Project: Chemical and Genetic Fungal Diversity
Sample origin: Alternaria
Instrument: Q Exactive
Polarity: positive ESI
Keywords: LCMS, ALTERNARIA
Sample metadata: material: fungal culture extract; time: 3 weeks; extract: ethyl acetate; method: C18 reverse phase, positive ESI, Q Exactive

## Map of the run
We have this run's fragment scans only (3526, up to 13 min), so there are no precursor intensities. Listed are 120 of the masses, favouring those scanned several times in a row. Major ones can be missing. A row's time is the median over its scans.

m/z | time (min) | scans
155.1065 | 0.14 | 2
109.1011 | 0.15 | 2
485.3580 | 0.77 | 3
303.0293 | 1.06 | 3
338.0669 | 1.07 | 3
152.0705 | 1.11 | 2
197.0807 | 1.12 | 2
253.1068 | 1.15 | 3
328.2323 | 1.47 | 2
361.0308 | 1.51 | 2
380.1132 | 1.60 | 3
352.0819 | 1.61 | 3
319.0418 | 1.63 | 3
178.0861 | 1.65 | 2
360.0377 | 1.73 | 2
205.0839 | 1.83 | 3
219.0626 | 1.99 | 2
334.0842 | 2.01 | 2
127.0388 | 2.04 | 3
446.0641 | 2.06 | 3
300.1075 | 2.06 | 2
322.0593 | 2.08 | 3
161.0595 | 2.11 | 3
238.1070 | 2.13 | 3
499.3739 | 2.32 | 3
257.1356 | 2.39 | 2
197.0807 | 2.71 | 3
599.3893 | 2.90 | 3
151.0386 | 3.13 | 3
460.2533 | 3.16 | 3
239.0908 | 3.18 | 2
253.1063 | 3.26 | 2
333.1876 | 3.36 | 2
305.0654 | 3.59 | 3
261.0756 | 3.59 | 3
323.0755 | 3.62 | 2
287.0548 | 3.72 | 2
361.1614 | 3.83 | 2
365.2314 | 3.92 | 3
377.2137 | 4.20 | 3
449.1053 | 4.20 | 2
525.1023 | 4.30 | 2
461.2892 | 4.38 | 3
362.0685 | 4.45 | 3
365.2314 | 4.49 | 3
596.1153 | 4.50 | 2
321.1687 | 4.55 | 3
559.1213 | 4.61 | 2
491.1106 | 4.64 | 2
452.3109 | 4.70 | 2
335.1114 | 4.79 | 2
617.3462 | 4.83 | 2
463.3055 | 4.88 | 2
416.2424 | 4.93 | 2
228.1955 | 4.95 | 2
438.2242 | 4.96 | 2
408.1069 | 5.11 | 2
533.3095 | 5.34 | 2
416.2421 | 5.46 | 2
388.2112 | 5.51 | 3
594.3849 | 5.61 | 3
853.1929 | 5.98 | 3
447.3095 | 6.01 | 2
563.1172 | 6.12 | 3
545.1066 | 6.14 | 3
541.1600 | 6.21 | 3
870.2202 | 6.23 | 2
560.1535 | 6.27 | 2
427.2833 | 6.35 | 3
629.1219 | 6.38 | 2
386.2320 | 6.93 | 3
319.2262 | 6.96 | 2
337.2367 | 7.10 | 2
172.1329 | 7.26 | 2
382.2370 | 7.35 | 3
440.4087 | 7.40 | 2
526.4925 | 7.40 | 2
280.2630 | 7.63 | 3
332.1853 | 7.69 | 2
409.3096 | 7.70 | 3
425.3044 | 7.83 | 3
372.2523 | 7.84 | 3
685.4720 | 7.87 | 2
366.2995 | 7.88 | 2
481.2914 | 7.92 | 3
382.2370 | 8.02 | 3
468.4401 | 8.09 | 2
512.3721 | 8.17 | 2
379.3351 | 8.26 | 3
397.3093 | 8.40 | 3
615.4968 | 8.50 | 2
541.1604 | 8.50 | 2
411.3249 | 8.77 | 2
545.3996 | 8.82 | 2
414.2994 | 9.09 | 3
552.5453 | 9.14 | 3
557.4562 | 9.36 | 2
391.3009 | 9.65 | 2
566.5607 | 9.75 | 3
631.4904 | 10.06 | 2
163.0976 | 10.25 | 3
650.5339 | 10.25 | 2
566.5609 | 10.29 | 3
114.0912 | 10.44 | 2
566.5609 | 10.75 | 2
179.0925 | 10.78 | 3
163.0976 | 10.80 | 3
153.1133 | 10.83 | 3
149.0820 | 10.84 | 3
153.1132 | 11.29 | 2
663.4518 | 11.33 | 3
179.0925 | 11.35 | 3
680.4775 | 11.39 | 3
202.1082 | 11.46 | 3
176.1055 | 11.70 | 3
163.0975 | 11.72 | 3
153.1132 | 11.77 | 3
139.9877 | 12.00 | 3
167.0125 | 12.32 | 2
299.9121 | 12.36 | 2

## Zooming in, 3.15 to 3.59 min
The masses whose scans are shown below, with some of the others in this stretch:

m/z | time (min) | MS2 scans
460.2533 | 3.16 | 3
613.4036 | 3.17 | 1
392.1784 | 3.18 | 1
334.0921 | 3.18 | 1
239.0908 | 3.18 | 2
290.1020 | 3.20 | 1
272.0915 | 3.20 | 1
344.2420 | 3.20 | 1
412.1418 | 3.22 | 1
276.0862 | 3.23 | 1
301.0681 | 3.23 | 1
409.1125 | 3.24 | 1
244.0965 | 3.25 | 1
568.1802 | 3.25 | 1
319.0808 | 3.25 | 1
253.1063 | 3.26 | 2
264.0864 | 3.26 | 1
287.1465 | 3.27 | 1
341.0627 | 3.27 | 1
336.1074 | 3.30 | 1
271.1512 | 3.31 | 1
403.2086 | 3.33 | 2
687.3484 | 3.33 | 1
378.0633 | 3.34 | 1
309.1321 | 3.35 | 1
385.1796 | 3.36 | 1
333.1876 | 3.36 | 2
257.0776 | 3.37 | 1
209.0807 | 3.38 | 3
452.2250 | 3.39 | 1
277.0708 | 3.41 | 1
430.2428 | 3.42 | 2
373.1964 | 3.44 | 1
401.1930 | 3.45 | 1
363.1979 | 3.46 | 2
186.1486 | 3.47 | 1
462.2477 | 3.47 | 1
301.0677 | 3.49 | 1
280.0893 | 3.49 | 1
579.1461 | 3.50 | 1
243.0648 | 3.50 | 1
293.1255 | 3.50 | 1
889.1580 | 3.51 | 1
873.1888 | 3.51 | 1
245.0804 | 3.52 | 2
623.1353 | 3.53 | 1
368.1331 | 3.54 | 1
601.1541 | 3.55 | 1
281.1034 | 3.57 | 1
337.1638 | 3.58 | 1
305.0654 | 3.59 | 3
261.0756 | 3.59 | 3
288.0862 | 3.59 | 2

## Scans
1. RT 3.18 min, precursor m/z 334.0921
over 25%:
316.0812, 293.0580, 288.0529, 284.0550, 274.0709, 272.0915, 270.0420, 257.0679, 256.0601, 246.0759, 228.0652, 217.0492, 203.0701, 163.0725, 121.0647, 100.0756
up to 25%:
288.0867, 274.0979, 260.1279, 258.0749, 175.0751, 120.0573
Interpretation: Likely formula C16H15NO7 ([M+H]+, ion C16H16NO7+). (p = 0.82).
Annotated peaks:
100.0756 C5H10NO+
120.0573 C8H8O+•
121.0647 C8H9O+
175.0751 C11H11O2+
203.0701 C12H11O3+
217.0492 C12H9O4+
228.0652 C13H10NO3+
246.0759 C13H12NO4+
256.0601 C14H10NO4+
257.0679 C14H11NO4+•
258.0749 C14H12NO4+
272.0915 C15H14NO4+
274.0709 C14H12NO5+
284.0550 C15H10NO5+
288.0867 C15H14NO5+
316.0812 C16H14NO6+

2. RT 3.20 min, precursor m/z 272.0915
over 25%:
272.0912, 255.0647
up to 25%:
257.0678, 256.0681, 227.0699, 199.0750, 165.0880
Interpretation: Composition C15H14NO4+; not identified further. (p = 1.00).
Annotated peaks:
199.0750 C13H11O2+
227.0699 C14H11O3+
255.0647 C15H11O4+
272.0912 C15H14NO4+ precursor

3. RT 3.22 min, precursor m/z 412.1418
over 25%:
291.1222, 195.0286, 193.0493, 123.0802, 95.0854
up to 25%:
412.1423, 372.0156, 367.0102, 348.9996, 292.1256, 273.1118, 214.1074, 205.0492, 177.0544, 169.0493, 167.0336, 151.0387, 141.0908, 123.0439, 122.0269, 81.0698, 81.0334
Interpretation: Likely formula C19H25NO7S ([M+H]+, ion C19H26NO7S+). (p = 0.97). Class: Macrolides and analogues.
Candidates for C19H25NO7S [M+H]+, with the chance of each:
CC1CCCC(SCC(N)C(=O)O)CC(=O)c2c(O)cc(O)cc2CC(=O)O1 (in silico): 0.22
not listed: 0.78
Annotated peaks:
81.0334 C5H5O+
81.0698 C6H9+
95.0854 C7H11+
122.0269 C3H8NO2S+
123.0439 C7H7O2+
123.0802 C8H11O+
141.0908 C8H13O2+
151.0387 C8H7O3+
167.0336 C8H7O4+
169.0493 C8H9O4+
177.0544 C10H9O3+
193.0493 C10H9O4+
195.0286 C9H7O5+
205.0492 C11H9O4+
214.1074 C10H16NO4+
273.1118 C16H17O4+
291.1222 C16H19O5+
412.1423 C19H26NO7S+ precursor

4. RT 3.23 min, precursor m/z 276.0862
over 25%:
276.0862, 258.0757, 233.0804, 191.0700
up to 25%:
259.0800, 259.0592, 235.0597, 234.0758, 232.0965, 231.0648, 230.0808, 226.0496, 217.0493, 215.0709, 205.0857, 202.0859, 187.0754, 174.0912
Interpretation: Composition C14H14NO5+; not identified further. (p = 0.99).
Annotated peaks:
174.0912 C11H12NO+
187.0754 C12H11O2+
191.0700 C11H11O3+
202.0859 C12H12NO2+
205.0857 C12H13O3+
215.0709 C13H11O3+
217.0493 C12H9O4+
226.0496 C13H8NO3+
230.0808 C13H12NO3+
231.0648 C13H11O4+
232.0965 C13H14NO3+
233.0804 C13H13O4+
234.0758 C12H12NO4+
235.0597 C12H11O5+
258.0757 C14H12NO4+
259.0592 C14H11O5+
276.0862 C14H14NO5+ precursor

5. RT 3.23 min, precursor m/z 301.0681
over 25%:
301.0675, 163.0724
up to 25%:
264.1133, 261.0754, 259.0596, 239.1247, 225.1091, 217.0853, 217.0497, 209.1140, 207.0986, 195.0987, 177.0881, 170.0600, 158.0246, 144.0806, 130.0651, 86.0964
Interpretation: Ion formula probably C14H14NaO6+. This spectrum alone may not be enough to confirm it.

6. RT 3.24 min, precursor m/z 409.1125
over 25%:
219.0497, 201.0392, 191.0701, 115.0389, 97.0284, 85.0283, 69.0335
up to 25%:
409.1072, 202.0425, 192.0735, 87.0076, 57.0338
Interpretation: Likely formula C19H20O10 ([M+H]+, ion C19H21O10+). (p = 0.98).
Annotated peaks:
57.0338 C3H5O+
69.0335 C4H5O+
85.0283 C4H5O2+
87.0076 C3H3O3+
97.0284 C5H5O2+
115.0389 C5H7O3+
191.0701 C11H11O3+
201.0392 C8H9O6+
219.0497 C8H11O7+

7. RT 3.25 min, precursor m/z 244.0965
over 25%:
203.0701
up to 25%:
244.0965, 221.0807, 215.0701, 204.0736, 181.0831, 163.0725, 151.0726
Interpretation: Ion formula probably C14H14NO3+. (p = 0.80).
Annotated peaks:
203.0701 C12H11O3+
215.0701 C13H11O3+
244.0965 C14H14NO3+ precursor

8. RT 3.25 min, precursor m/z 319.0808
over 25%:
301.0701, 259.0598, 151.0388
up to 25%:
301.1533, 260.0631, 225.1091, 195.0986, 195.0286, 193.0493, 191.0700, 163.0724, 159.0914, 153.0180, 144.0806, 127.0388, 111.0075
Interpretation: Composition C16H15O7+; not identified further. (p = 1.00).
Annotated peaks:
111.0075 C5H3O3+
127.0388 C6H7O3+
151.0388 C8H7O3+
153.0180 C7H5O4+
191.0700 C11H11O3+
193.0493 C10H9O4+
195.0286 C9H7O5+
259.0598 C14H11O5+
301.0701 C16H13O6+

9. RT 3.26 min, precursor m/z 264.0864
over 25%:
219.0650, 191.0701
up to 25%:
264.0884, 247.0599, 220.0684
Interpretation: Ion formula probably C13H14NO5+. (p = 0.76).
Annotated peaks:
191.0701 C11H11O3+
219.0650 C12H11O4+
247.0599 C13H11O5+
264.0884 C13H14NO5+ precursor

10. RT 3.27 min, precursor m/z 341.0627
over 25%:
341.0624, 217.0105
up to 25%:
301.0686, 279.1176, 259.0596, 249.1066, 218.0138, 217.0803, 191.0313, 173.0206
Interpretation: Likely SEK-4b, Cc1cc(O)cc2c1C(=O)CC(O)(Cc1cc(O)cc(=O)o1)O2 (C16H14O7, [M+Na]+). (p = 0.78).
Candidates for C16H14O7 [M+Na]+, with the chance of each:
SEK-4b, Cc1cc(O)cc2c1C(=O)CC(O)(Cc1cc(O)cc(=O)o1)O2: 0.78
not listed: 0.22
Annotated peaks:
173.0206 C8H6NaO3+
191.0313 C8H8NaO4+
217.0105 C9H6NaO5+
259.0596 C14H11O5+
341.0624 C16H14NaO7+ precursor

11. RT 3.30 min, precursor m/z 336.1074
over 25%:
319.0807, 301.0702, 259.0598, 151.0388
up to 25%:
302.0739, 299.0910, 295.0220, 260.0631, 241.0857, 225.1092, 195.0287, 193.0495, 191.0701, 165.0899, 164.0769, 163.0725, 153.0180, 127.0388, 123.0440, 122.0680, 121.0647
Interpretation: Elutes with scan 10, and together they fit one molecule, C16H14O7, as [M+Na]+ there and [M+NH4]+ here. [M+NH4]+ of C16H14O7; best candidate, uncertain: SEK-4b, Cc1cc(O)cc2c1C(=O)CC(O)(Cc1cc(O)cc(=O)o1)O2. (p = 0.68).
Candidates for C16H14O7 [M+NH4]+, with the chance of each:
SEK-4b, Cc1cc(O)cc2c1C(=O)CC(O)(Cc1cc(O)cc(=O)o1)O2: 0.68
CC1(O)CC(=O)c2c(Cc3cc(O)cc(=O)o3)cc(O)cc2O1: 0.04
not listed: 0.28
Annotated peaks:
121.0647 C8H9O+
123.0440 C7H7O2+
127.0388 C6H7O3+
151.0388 C8H7O3+
153.0180 C7H5O4+
165.0899 C10H13O2+
191.0701 C11H11O3+
193.0495 C10H9O4+
195.0287 C9H7O5+
241.0857 C15H13O3+
259.0598 C14H11O5+
301.0702 C16H13O6+
319.0807 C16H15O7+

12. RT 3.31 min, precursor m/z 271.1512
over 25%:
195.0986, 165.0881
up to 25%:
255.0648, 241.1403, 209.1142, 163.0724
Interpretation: Ion formula probably C12H24NaO5+. This ion alone may not settle the call. (p = 0.88).
Annotated peaks:
165.0881 C8H14NaO2+
195.0986 C9H16NaO3+
209.1142 C10H18NaO3+
241.1403 C11H22NaO4+

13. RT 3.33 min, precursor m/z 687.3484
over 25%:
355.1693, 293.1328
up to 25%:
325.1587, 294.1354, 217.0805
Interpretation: Ion formula probably C24H48N12NaO10+. This ion alone may not settle the call. (p = 0.71).
Annotated peaks:
217.0805 C7H10N6NaO+
355.1693 C12H24N6NaO5+

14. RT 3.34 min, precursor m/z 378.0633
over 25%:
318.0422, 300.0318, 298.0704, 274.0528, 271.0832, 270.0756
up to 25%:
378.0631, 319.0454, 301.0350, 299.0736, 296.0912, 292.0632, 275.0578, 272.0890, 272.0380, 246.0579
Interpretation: Ion formula probably C17H16NO7S+. (p = 0.56).
Annotated peaks:
246.0579 C13H12NO2S+
270.0756 C15H12NO4+
271.0832 C15H13NO4+•
272.0380 C14H10NO3S+
274.0528 C14H12NO3S+
292.0632 C14H14NO4S+
296.0912 C17H14NO4+
298.0704 C16H12NO5+
300.0318 C15H10NO4S+
318.0422 C15H12NO5S+
378.0631 C17H16NO7S+ precursor

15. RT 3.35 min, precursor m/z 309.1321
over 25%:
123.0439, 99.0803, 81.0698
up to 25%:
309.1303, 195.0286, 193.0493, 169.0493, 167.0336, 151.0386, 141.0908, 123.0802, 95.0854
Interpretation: [M+H]+ of C16H20O6; best candidate, uncertain: 11-Hydroxycurvularin, CC1CCCC(O)CC(=O)c2c(O)cc(O)cc2CC(=O)O1. (p = 0.68).
Candidates for C16H20O6 [M+H]+, with the chance of each:
11-Hydroxycurvularin, CC1CCCC(O)CC(=O)c2c(O)cc(O)cc2CC(=O)O1: 0.68
Curvulone C, CC1CCCC(CC(=O)c2c(O)cc(O)cc2CC(=O)O)O1: 0.09
Sumalactone D, CC(O)C1CCCCC(=O)c2c(O)cc(O)cc2CC(=O)O1: 0.04
not listed: 0.19
Annotated peaks:
81.0698 C6H9+
95.0854 C7H11+
99.0803 C6H11O+
123.0439 C7H7O2+
123.0802 C8H11O+
141.0908 C8H13O2+
151.0386 C8H7O3+
167.0336 C8H7O4+
169.0493 C8H9O4+
193.0493 C10H9O4+
195.0286 C9H7O5+
309.1303 C16H21O6+ precursor

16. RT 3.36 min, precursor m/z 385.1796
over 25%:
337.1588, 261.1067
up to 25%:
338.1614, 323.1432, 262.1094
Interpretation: Ion formula probably C13H26N6NaO6+. (p = 0.67).
Candidates for C13H26N6O6 [M+Na]+, with the chance of each:
COCN(COC)c1nc(N(CO)CO)nc(N(COC)COC)n1: 0.32
COCN(CO)c1nc(N(CO)COC)nc(N(COC)COC)n1: 0.12
not listed: 0.56
Annotated peaks:
261.1067 C8H15N5O5+•
323.1432 C11H20N6NaO4+
337.1588 C12H22N6NaO4+

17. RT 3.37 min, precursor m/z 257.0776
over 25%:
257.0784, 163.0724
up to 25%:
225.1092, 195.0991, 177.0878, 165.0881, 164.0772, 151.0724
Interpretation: Ion formula probably C13H14NaO4+. This ion alone may not settle the call.

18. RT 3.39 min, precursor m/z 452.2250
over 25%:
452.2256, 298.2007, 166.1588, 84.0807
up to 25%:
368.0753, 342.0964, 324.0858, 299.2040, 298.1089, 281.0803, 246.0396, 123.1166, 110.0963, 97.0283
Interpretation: [M+Na]+ of C21H35NO8; best candidate, uncertain: COC(=O)CCC(=O)OCCN1C(C)(C)CC(OC(=O)CCC(=O)OC)CC1(C)C. (p = 0.50).
Candidates for C21H35NO8 [M+Na]+, with the chance of each:
COC(=O)CCC(=O)OCCN1C(C)(C)CC(OC(=O)CCC(=O)OC)CC1(C)C: 0.50
not listed: 0.50
Annotated peaks:
84.0807 C5H10N+
97.0283 C5H5O2+
110.0963 C7H12N+
123.1166 C9H15+
166.1588 C11H20N+
298.2007 C16H28NO4+
452.2256 C21H35NNaO8+ precursor

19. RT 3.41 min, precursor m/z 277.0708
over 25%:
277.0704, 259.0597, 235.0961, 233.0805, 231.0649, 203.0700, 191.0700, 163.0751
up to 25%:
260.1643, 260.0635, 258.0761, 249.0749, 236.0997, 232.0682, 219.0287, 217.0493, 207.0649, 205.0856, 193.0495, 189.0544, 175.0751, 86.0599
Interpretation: Likely formula C14H12O6 ([M+H]+, ion C14H13O6+). (p = 0.84).
Annotated peaks:
163.0751 C10H11O2+
175.0751 C11H11O2+
189.0544 C11H9O3+
191.0700 C11H11O3+
193.0495 C10H9O4+
203.0700 C12H11O3+
205.0856 C12H13O3+
207.0649 C11H11O4+
217.0493 C12H9O4+
219.0287 C11H7O5+
231.0649 C13H11O4+
233.0805 C13H13O4+
249.0749 C13H13O5+
259.0597 C14H11O5+
277.0704 C14H13O6+ precursor

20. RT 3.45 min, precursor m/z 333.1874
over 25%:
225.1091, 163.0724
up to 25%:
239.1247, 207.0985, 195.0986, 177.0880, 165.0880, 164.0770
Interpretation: Likely formula C12H24N6O5 ([M+H]+, ion C12H25N6O5+). (p = 0.98).
Candidates for C12H24N6O5 [M+H]+, with the chance of each:
COCN(COC)c1nc(NCO)nc(N(COC)COC)n1: 0.47
COCNc1nc(N(CO)COC)nc(N(COC)COC)n1: 0.30
not listed: 0.23
Annotated peaks:
163.0724 C6H7N6+
165.0880 C6H9N6+
177.0880 C7H9N6+
239.1247 C9H15N6O2+

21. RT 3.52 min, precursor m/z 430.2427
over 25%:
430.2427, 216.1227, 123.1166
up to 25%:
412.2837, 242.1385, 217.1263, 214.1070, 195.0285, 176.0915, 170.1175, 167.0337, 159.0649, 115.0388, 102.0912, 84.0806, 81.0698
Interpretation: Comes out with scan 18, and the two masses fit one molecule, C21H35NO8, as [M+Na]+ there and [M+H]+ here. Likely COC(=O)CCC(=O)OCCN1C(C)(C)CC(OC(=O)CCC(=O)OC)CC1(C)C (C21H35NO8, [M+H]+). (p = 0.75).
Candidates for C21H35NO8 [M+H]+, with the chance of each:
COC(=O)CCC(=O)OCCN1C(C)(C)CC(OC(=O)CCC(=O)OC)CC1(C)C: 0.75
not listed: 0.25
Annotated peaks:
81.0698 C6H9+
84.0806 C5H10N+ tetrahydropyridinium (piperidine type)
102.0912 C5H12NO+
115.0388 C5H7O3+
123.1166 C9H15+
159.0649 C7H11O4+
167.0337 C8H7O4+
170.1175 C9H16NO2+
176.0915 C7H14NO4+
195.0285 C9H7O5+
214.1070 C10H16NO4+
216.1227 C10H18NO4+
242.1385 C12H20NO4+
430.2427 C21H36NO8+ precursor

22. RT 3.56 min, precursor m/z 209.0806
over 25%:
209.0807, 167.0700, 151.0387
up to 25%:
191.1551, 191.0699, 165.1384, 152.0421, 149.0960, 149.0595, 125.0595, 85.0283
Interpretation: Composition C11H13O4+; not identified further. (p = 1.00).
Annotated peaks:
85.0283 C4H5O2+
125.0595 C7H9O2+
149.0595 C9H9O2+
151.0387 C8H7O3+
167.0700 C9H11O3+
191.0699 C11H11O3+
209.0807 C11H13O4+ precursor

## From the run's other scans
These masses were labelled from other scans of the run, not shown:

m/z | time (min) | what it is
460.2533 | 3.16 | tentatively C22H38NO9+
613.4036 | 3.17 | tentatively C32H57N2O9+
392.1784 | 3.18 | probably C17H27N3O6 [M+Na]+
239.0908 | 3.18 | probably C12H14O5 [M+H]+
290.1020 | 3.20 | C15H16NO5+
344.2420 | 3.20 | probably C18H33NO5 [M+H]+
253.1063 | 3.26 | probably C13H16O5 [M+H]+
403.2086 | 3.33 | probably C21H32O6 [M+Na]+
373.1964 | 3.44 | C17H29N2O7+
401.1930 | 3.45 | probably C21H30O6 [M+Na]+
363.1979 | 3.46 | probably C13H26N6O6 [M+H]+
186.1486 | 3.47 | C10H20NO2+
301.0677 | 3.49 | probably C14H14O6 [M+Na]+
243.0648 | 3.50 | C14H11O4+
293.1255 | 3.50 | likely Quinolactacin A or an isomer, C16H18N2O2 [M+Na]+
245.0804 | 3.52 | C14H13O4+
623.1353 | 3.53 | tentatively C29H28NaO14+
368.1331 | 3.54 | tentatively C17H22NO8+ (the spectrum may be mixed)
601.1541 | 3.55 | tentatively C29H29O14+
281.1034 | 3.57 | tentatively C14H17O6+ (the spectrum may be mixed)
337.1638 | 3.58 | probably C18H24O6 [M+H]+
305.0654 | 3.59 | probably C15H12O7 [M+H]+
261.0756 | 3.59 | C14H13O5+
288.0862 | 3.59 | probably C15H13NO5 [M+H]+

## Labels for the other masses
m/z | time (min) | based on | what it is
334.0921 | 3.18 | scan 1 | probably C16H15NO7 [M+H]+
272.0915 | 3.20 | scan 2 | C15H14NO4+
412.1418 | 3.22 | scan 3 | probably C19H25NO7S [M+H]+
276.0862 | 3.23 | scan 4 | C14H14NO5+
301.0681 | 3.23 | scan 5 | tentatively C14H14NaO6+
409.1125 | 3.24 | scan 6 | probably C19H20O10 [M+H]+
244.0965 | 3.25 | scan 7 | tentatively C14H14NO3+
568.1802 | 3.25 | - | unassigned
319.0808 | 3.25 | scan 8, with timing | probably [M+H]+ of the molecule that gives 341.0627 (likely SEK-4b)
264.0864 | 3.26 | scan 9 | tentatively C13H14NO5+
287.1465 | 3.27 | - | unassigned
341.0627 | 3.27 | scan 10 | likely SEK-4b, C16H14O7 [M+Na]+
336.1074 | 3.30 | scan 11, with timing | probably [M+NH4]+ of the molecule that gives 341.0627 (likely SEK-4b)
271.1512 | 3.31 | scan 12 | tentatively C12H24NaO5+
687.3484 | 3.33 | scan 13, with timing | probably [2M+Na]+ of the molecule that gives 333.1876 (C12H24N6O5)
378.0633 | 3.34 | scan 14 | tentatively C17H16NO7S+
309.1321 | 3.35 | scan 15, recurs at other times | tentatively 11-Hydroxycurvularin, C16H20O6 [M+H]+ (perhaps background, or a peak's tail)
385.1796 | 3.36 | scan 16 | tentatively C13H26N6NaO6+
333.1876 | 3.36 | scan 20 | probably C12H24N6O5 [M+H]+
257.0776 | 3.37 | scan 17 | tentatively C13H14NaO4+
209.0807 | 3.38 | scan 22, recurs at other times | C11H13O4+ (perhaps background, or a peak's tail)
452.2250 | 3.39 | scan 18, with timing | probably [M+Na]+ of the molecule that gives 430.2428 (C21H35NO8), usually a lab contaminant
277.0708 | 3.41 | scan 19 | probably C14H12O6 [M+H]+
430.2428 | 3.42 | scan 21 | likely COC(=O)CCC(=O)OCCN1C(C)(C)CC(OC(=O)CCC(=O)OC)CC1(C)C, C21H35NO8 [M+H]+, usually a lab contaminant
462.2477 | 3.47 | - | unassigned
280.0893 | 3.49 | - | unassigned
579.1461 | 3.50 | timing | probably [2M+Na]+ of the molecule that gives 301.0677 (C14H14O6)
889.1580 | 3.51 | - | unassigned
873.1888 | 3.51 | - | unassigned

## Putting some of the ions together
- At 3.27 min, 3 masses probably come from one molecule, likely SEK-4b (C16H14O7): 341.0627 [M+Na]+, 319.0808 [M+H]+ and 336.1074 [M+NH4]+.
- At 3.36 min, 2 masses probably come from one molecule, C12H24N6O5: 333.1876 [M+H]+ and 687.3484 [2M+Na]+.
- At 3.42 min, 2 masses probably come from one molecule, likely COC(=O)CCC(=O)OCCN1C(C)(C)CC(OC(=O)CCC(=O)OC)CC1(C)C (C21H35NO8), usually a lab contaminant: 430.2428 [M+H]+ and 452.2250 [M+Na]+.
- At 3.49 min, 2 masses probably come from one molecule, C14H14O6: 301.0677 [M+Na]+ and 579.1461 [2M+Na]+.